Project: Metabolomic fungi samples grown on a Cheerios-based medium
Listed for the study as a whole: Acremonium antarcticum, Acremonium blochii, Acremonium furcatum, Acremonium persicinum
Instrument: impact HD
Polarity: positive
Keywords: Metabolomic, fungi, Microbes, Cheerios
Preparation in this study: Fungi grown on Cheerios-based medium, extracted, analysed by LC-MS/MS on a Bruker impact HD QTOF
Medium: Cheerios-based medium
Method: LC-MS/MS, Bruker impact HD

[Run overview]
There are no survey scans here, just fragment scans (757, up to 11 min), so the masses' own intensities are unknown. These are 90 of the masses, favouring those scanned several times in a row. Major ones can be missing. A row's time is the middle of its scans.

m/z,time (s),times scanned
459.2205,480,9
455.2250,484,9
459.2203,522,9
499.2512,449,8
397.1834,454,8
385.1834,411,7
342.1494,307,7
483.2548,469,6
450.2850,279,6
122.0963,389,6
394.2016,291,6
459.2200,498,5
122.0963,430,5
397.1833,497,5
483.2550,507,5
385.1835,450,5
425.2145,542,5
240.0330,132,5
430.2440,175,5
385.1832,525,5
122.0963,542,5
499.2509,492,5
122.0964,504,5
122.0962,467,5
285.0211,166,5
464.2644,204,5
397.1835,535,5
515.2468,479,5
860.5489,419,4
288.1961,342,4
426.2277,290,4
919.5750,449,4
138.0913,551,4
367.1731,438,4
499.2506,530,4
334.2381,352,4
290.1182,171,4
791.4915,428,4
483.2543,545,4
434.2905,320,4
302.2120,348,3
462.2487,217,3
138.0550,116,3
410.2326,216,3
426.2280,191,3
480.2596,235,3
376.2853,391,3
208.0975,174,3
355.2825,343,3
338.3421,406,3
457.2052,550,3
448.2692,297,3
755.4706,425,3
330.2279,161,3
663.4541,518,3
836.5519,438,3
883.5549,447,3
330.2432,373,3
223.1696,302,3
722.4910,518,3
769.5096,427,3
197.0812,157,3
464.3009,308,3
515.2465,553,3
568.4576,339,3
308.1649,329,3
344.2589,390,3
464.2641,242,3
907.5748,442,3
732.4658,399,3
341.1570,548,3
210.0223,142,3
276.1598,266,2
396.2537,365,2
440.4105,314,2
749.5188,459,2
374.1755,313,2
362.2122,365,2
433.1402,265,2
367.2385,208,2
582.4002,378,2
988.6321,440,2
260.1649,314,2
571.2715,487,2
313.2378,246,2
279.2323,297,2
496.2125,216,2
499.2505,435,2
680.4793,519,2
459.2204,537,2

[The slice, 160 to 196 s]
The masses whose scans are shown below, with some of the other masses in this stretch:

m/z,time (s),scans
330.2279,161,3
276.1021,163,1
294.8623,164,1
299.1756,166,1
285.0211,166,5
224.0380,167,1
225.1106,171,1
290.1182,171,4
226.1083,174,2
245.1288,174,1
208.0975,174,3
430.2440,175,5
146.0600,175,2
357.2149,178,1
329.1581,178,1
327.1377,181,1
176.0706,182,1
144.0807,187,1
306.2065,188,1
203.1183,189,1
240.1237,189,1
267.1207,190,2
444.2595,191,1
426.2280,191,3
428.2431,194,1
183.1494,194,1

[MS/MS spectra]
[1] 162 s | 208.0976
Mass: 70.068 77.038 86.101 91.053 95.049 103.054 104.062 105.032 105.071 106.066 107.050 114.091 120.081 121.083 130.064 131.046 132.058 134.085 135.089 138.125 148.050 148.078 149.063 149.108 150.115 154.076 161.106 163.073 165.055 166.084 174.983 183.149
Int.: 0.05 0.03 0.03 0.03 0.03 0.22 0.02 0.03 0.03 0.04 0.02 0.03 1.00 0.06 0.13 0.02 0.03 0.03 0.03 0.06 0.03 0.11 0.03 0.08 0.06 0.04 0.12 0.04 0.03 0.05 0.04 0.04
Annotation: Likely N-acetylphenylalanine, CC(=O)NC(Cc1ccccc1)C(=O)O (C11H13NO3, [M+H]+). Estimated probability 0.71. Class: Carboxylic acids and derivatives.
Annotated peaks: 103.054: C8H7+ | 120.081: C8H10N+ phenylalanine immonium | 130.064: C9H8N+ (C2H6O3 lost)
Ranked candidates for C11H13NO3 [M+H]+: N-acetylphenylalanine, CC(=O)NC(Cc1ccccc1)C(=O)O (0.71) | none of these (0.29)

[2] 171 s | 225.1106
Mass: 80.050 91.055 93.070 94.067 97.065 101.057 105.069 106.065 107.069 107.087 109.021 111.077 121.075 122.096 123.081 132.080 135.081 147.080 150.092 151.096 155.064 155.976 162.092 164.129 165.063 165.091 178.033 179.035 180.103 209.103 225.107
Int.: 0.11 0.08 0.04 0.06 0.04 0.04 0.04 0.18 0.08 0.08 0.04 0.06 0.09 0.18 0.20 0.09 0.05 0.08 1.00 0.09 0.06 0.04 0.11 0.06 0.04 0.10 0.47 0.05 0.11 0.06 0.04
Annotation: Fragments with one fitting formula: 150.092 C9H12NO+, 106.065 C7H8N+, 80.050 C5H6N+.

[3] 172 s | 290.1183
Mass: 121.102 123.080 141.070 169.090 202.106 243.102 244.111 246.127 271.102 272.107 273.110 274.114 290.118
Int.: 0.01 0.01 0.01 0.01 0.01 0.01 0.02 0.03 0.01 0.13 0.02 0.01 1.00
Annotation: C19H16NO2+; most likely C19H15NO2 as [M+H]+. No structure assigned. Estimated probability 0.91.
Annotated peaks: 141.070: C11H9+ | 246.127: C18H16N+ (CO2 lost) | 272.107: C19H14NO+ (H2O lost) | 290.118: C19H16NO2+ precursor

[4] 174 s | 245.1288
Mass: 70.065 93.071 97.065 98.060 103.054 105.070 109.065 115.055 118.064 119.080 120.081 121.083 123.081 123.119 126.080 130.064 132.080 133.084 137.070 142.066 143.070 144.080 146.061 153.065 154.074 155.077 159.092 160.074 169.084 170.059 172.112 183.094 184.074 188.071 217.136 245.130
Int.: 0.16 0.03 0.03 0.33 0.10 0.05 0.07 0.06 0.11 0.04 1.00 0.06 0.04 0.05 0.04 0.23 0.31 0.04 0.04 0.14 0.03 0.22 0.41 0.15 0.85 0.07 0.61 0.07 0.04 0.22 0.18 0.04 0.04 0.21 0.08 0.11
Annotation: [M+H]+ of C14H16N2O2; probably cyclo(L-Phe-D-Pro), O=C1NC(Cc2ccccc2)C(=O)N2CCCC12 or a near isomer. Estimated probability 0.84. Class: Carboxylic acids and derivatives.
Annotated peaks: 70.065: C4H8N+ | 98.060: C5H8NO+ | 103.054: C8H7+ | 105.070: C8H9+ | 109.065: C7H9O+ | 115.055: C9H7+ | 118.064: C8H8N+ | 120.081: C8H10N+ | 142.066: C10H8N+ | 146.061: C9H8NO+ (C5H9NO lost) | 153.065: C7H9N2O2+ (C7H8 lost) | 154.074: C7H10N2O2+• | 159.092: C10H11N2+ (C4H6O2 lost) | 170.059: C11H8NO+ (C3H9NO lost) | 172.112: C12H14N+ (C2H3NO2 lost) | 188.071: C11H10NO2+ (C3H7N lost) | 245.130: C14H17N2O2+ precursor

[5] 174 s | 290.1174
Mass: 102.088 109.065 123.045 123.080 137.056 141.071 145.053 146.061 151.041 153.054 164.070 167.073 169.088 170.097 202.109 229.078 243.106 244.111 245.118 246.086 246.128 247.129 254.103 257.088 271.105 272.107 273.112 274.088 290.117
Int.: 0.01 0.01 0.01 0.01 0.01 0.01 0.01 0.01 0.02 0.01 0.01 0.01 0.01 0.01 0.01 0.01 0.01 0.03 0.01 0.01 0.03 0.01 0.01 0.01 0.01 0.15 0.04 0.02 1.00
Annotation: C19H16NO2+; most likely C19H15NO2 as [M+H]+. No structure assigned. Estimated probability 0.88.
Annotated peaks: 109.065: C7H9O+ | 246.128: C18H16N+ (CO2 lost) | 272.107: C19H14NO+ (H2O lost) | 290.117: C19H16NO2+ precursor

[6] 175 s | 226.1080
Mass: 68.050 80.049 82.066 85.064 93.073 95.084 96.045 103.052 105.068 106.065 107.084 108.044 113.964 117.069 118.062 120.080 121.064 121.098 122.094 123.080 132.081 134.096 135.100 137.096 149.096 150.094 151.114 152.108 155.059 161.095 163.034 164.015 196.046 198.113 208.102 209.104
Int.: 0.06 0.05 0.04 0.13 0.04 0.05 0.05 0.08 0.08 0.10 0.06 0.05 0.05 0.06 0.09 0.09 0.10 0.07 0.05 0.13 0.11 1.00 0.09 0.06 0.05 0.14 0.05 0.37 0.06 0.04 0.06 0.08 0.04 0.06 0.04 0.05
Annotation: Composition C11H16NO4+; not identified further. This scan alone may not settle the call. Estimated probability 0.98.
Annotated peaks: 85.064: C5H9O+ | 137.096: C9H13O+ (C2H3NO3 lost) | 149.096: C10H13O+ (CH3NO3 lost) | 152.108: C9H14NO+ (C2H2O3 lost) | 198.113: C10H16NO3+ (CO lost)

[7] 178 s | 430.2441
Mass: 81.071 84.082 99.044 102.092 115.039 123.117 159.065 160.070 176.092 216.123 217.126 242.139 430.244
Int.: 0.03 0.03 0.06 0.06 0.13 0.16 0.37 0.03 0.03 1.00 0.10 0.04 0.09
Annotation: Likely COC(=O)CCC(=O)OCCN1C(C)(C)CC(OC(=O)CCC(=O)OC)CC1(C)C (C21H35NO8, [M+H]+). Estimated probability 0.78. Class: Carboxylic acids and derivatives.
Annotated peaks: 99.044: C5H7O2+ | 102.092: C5H12NO+ | 115.039: C5H7O3+ (*C(=O)CCC(=O)OC) | 123.117: C9H15+ | 159.065: C7H11O4+ (*CCOC(=O)CCC(=O)OC) | 216.123: C10H18NO4+ | 242.139: C12H20NO4+ | 430.244: C21H36NO8+ precursor
Ranked candidates for C21H35NO8 [M+H]+: COC(=O)CCC(=O)OCCN1C(C)(C)CC(OC(=O)CCC(=O)OC)CC1(C)C (0.78) | none of these (0.22)

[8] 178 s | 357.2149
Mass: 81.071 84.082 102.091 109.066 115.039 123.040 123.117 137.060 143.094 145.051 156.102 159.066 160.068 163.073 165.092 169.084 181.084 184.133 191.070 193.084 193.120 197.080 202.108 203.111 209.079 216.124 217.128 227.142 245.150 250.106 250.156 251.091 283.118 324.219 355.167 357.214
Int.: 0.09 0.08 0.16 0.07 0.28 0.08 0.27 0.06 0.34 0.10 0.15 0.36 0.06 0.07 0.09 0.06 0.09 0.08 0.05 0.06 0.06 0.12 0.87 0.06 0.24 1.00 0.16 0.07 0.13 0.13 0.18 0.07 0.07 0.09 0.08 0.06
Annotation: Likely magnesium adduct ion: MgC17H34N2O2Cl+. Estimated probability 0.51.

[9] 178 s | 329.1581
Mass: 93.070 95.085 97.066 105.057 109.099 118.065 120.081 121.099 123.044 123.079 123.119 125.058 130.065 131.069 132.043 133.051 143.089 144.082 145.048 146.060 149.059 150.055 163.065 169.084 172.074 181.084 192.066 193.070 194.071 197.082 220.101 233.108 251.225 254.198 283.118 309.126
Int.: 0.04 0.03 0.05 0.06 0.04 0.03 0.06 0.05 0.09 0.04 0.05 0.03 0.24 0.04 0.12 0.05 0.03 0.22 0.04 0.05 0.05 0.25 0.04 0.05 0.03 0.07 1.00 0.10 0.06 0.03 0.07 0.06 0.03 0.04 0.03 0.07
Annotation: Fragments with one fitting formula: 144.082 C10H10N+, 130.065 C9H8N+, 120.081 C8H10N+, 97.066 C6H9O+. Commonly read as 130.065 (indole methylene), though other structures fit.

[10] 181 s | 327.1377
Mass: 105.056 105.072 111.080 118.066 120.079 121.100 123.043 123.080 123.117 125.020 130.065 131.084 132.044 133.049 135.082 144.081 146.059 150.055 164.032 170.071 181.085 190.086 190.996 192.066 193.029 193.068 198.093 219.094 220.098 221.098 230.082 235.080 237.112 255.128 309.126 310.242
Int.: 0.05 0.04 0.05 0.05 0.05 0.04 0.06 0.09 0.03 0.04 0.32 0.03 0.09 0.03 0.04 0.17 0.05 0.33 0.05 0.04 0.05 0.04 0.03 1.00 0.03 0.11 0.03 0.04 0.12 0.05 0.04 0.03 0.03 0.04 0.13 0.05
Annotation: Best ion formula, uncertain: C15H23N2O4S+. Estimated probability 0.68.
Annotated peaks: 111.080: C7H11O+ | 118.066: C8H8N+ | 130.065: C9H8N+ | 132.044: C8H6NO+ | 144.081: C10H10N+ | 146.059: C9H8NO+ | 150.055: C8H8NO2+ | 181.085: C10H13O3+ | 192.066: C10H10NO3+ | 309.126: C15H21N2O3S+ (H2O lost)

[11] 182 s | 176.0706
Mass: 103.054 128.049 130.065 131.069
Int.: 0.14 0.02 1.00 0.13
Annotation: Likely Indole-3-acetic acid, O=C(O)Cc1c[nH]c2ccccc12 (C10H9NO2, [M+H]+). Estimated probability 0.71. Class: Indoles and derivatives.
Annotated peaks: 103.054: C8H7+ (C2H3NO2 lost) | 130.065: C9H8N+ indolylmethyl (quinolinium)
Ranked candidates for C10H9NO2 [M+H]+: Indole-3-acetic acid, O=C(O)Cc1c[nH]c2ccccc12 (0.71) | none of these (0.29)

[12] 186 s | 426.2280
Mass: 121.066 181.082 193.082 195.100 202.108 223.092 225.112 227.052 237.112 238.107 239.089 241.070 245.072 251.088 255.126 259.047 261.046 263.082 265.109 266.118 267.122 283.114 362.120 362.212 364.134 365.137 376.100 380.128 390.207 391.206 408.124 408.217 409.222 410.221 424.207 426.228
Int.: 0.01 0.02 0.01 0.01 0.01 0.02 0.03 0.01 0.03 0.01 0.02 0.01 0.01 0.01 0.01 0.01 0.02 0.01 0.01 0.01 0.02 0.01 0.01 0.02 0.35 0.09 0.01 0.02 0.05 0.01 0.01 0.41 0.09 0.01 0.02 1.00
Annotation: Best ion formula, uncertain: C25H32NO5+.

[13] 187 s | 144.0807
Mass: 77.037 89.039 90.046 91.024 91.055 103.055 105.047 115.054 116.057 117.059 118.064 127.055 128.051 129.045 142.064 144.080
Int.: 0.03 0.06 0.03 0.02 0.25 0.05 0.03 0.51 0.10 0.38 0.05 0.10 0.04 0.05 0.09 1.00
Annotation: Composition C10H10N+; not identified further. Estimated probability 1.00. Class: Indoles and derivatives. May be an in-source fragment.
Annotated peaks: 89.039: C7H5+ (C3H5N lost) | 91.055: C7H7+ (C3H3N lost) | 103.055: C8H7+ (C2H3N lost) | 115.054: C9H7+ (CH3N lost) | 127.055: C10H7+ (NH3 lost) | 144.080: C10H10N+ precursor

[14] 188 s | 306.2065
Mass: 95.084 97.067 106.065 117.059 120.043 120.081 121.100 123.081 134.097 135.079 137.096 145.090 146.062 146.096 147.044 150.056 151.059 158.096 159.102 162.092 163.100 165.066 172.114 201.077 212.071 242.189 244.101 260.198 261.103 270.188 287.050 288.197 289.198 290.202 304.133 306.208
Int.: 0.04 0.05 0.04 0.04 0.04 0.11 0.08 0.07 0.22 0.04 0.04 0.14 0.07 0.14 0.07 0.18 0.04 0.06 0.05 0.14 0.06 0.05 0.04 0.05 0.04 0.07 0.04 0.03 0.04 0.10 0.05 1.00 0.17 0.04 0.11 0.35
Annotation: C18H28NO3+; most likely C18H27NO3 as [M+H]+. No structure assigned. Estimated probability 0.79.
Annotated peaks: 120.081: C8H10N+ | 134.097: C9H12N+ | 137.096: C9H13O+ | 145.090: C10H11N+• | 146.096: C10H12N+ | 147.044: C9H7O2+ | 150.056: C8H8NO2+ | 158.096: C11H12N+ | 159.102: C8H15O3+ | 162.092: C10H12NO+ | 288.197: C18H26NO2+ (H2O lost) | 306.208: C18H28NO3+ precursor

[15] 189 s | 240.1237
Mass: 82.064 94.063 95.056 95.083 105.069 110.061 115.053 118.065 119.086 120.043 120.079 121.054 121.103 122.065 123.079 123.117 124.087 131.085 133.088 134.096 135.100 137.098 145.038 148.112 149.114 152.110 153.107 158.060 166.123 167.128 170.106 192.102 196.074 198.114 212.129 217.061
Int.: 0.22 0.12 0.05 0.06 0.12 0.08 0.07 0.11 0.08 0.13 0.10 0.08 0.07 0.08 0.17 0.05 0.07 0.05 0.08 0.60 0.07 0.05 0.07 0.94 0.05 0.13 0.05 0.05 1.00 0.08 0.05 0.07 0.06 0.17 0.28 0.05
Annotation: Likely Dihydroisoflavipucine, Cc1cc2c(c(=O)[nH]1)OC(C(O)CC(C)C)O2 (C12H17NO4, [M+H]+). This scan alone may not settle the call. Estimated probability 0.73.
Annotated peaks: 118.065: C8H8N+ | 119.086: C9H11+ | 123.117: C9H15+ | 131.085: C10H11+ | 134.096: C9H12N+ | 148.112: C10H14N+ (C2H4O4 lost) | 158.060: C10H8NO+ | 166.123: C10H16NO+ (C2H2O3 lost) | 192.102: C11H14NO2+ (CH4O2 lost) | 212.129: C11H18NO3+ (CO lost)
Ranked candidates for C12H17NO4 [M+H]+: Dihydroisoflavipucine, Cc1cc2c(c(=O)[nH]1)OC(C(O)CC(C)C)O2 (0.73) | none of these (0.27)

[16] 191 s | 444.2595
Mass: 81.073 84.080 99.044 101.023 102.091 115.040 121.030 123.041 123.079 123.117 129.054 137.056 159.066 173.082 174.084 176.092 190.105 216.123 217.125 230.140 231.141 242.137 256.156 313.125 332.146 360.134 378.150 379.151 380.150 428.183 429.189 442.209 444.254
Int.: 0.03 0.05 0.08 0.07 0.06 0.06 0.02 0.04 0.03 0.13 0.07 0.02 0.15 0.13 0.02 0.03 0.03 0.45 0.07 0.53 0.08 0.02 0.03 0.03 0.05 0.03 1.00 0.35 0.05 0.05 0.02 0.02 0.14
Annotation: Fragments with one fitting formula: 123.117 C9H15+, 115.040 C5H7O3+, 102.091 C5H12NO+, 101.023 C4H5O3+, 99.044 C5H7O2+.

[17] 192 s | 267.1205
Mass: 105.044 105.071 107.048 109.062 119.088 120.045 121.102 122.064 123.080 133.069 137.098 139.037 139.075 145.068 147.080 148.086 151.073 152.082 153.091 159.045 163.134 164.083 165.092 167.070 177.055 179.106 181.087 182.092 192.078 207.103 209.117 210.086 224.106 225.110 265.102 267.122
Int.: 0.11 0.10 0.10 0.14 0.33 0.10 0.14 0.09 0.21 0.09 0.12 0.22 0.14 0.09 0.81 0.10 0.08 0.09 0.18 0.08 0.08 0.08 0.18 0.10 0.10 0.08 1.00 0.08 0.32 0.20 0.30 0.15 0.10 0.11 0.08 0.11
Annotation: Best ion formula, uncertain: C12H20NaO5+. The call may need more than this one scan. Estimated probability 0.56.
Annotated peaks: 109.062: C5H10NaO+ | 121.102: C9H13+ | 139.037: C5H8NaO3+ | 139.075: C8H11O2+ | 147.080: C10H11O+ | 151.073: C7H12NaO2+ | 153.091: C9H13O2+ | 165.092: C10H13O2+ | 167.070: C9H11O3+ | 179.106: C11H15O2+ | 209.117: C12H17O3+ | 225.110: C10H18NaO4+ (C2H2O lost) | 267.122: C12H20NaO5+ precursor

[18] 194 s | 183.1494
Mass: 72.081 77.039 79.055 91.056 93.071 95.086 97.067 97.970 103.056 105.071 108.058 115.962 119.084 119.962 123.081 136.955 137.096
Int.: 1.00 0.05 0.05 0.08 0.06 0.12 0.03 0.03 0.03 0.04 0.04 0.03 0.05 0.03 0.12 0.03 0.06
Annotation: Composition C10H19N2O+; not identified further. This scan alone may not settle the call. Estimated probability 0.95.
Annotated peaks: 72.081: C4H10N+ | 77.039: C6H5+ | 79.055: C6H7+ | 93.071: C7H9+ (C3H10N2O lost) | 95.086: C7H11+ (C3H8N2O lost) | 137.096: C9H13O+ (CH6N2 lost)

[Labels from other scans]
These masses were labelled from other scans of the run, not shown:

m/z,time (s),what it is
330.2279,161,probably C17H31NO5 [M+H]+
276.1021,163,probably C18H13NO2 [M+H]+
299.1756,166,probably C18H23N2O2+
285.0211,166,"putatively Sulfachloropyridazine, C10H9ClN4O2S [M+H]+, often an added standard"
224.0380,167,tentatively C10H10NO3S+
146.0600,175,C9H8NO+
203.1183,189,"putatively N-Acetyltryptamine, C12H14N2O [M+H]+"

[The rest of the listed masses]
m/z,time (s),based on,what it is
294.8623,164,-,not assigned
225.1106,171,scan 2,not assigned
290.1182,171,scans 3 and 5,probably C19H15NO2 [M+H]+
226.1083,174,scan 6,probably C11H16NO4+
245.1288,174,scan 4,"likely cyclo(L-Phe-D-Pro) or an isomer, C14H16N2O2 [M+H]+"
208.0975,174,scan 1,"likely N-acetylphenylalanine, C11H13NO3 [M+H]+"
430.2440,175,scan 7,"likely COC(=O)CCC(=O)OCCN1C(C)(C)CC(OC(=O)CCC(=O)OC)CC1(C)C, C21H35NO8 [M+H]+, usually a lab contaminant"
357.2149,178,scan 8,probably a magnesium adduct ion
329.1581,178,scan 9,not assigned
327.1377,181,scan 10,tentatively C15H23N2O4S+
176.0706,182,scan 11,"likely Indole-3-acetic acid, C10H9NO2 [M+H]+"
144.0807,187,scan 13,C10H10N+
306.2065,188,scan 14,probably C18H27NO3 [M+H]+
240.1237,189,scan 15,"likely Dihydroisoflavipucine, C12H17NO4 [M+H]+"
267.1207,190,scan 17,tentatively C12H20NaO5+
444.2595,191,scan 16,not assigned
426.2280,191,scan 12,tentatively C25H32NO5+
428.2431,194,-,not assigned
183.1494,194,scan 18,probably C10H19N2O+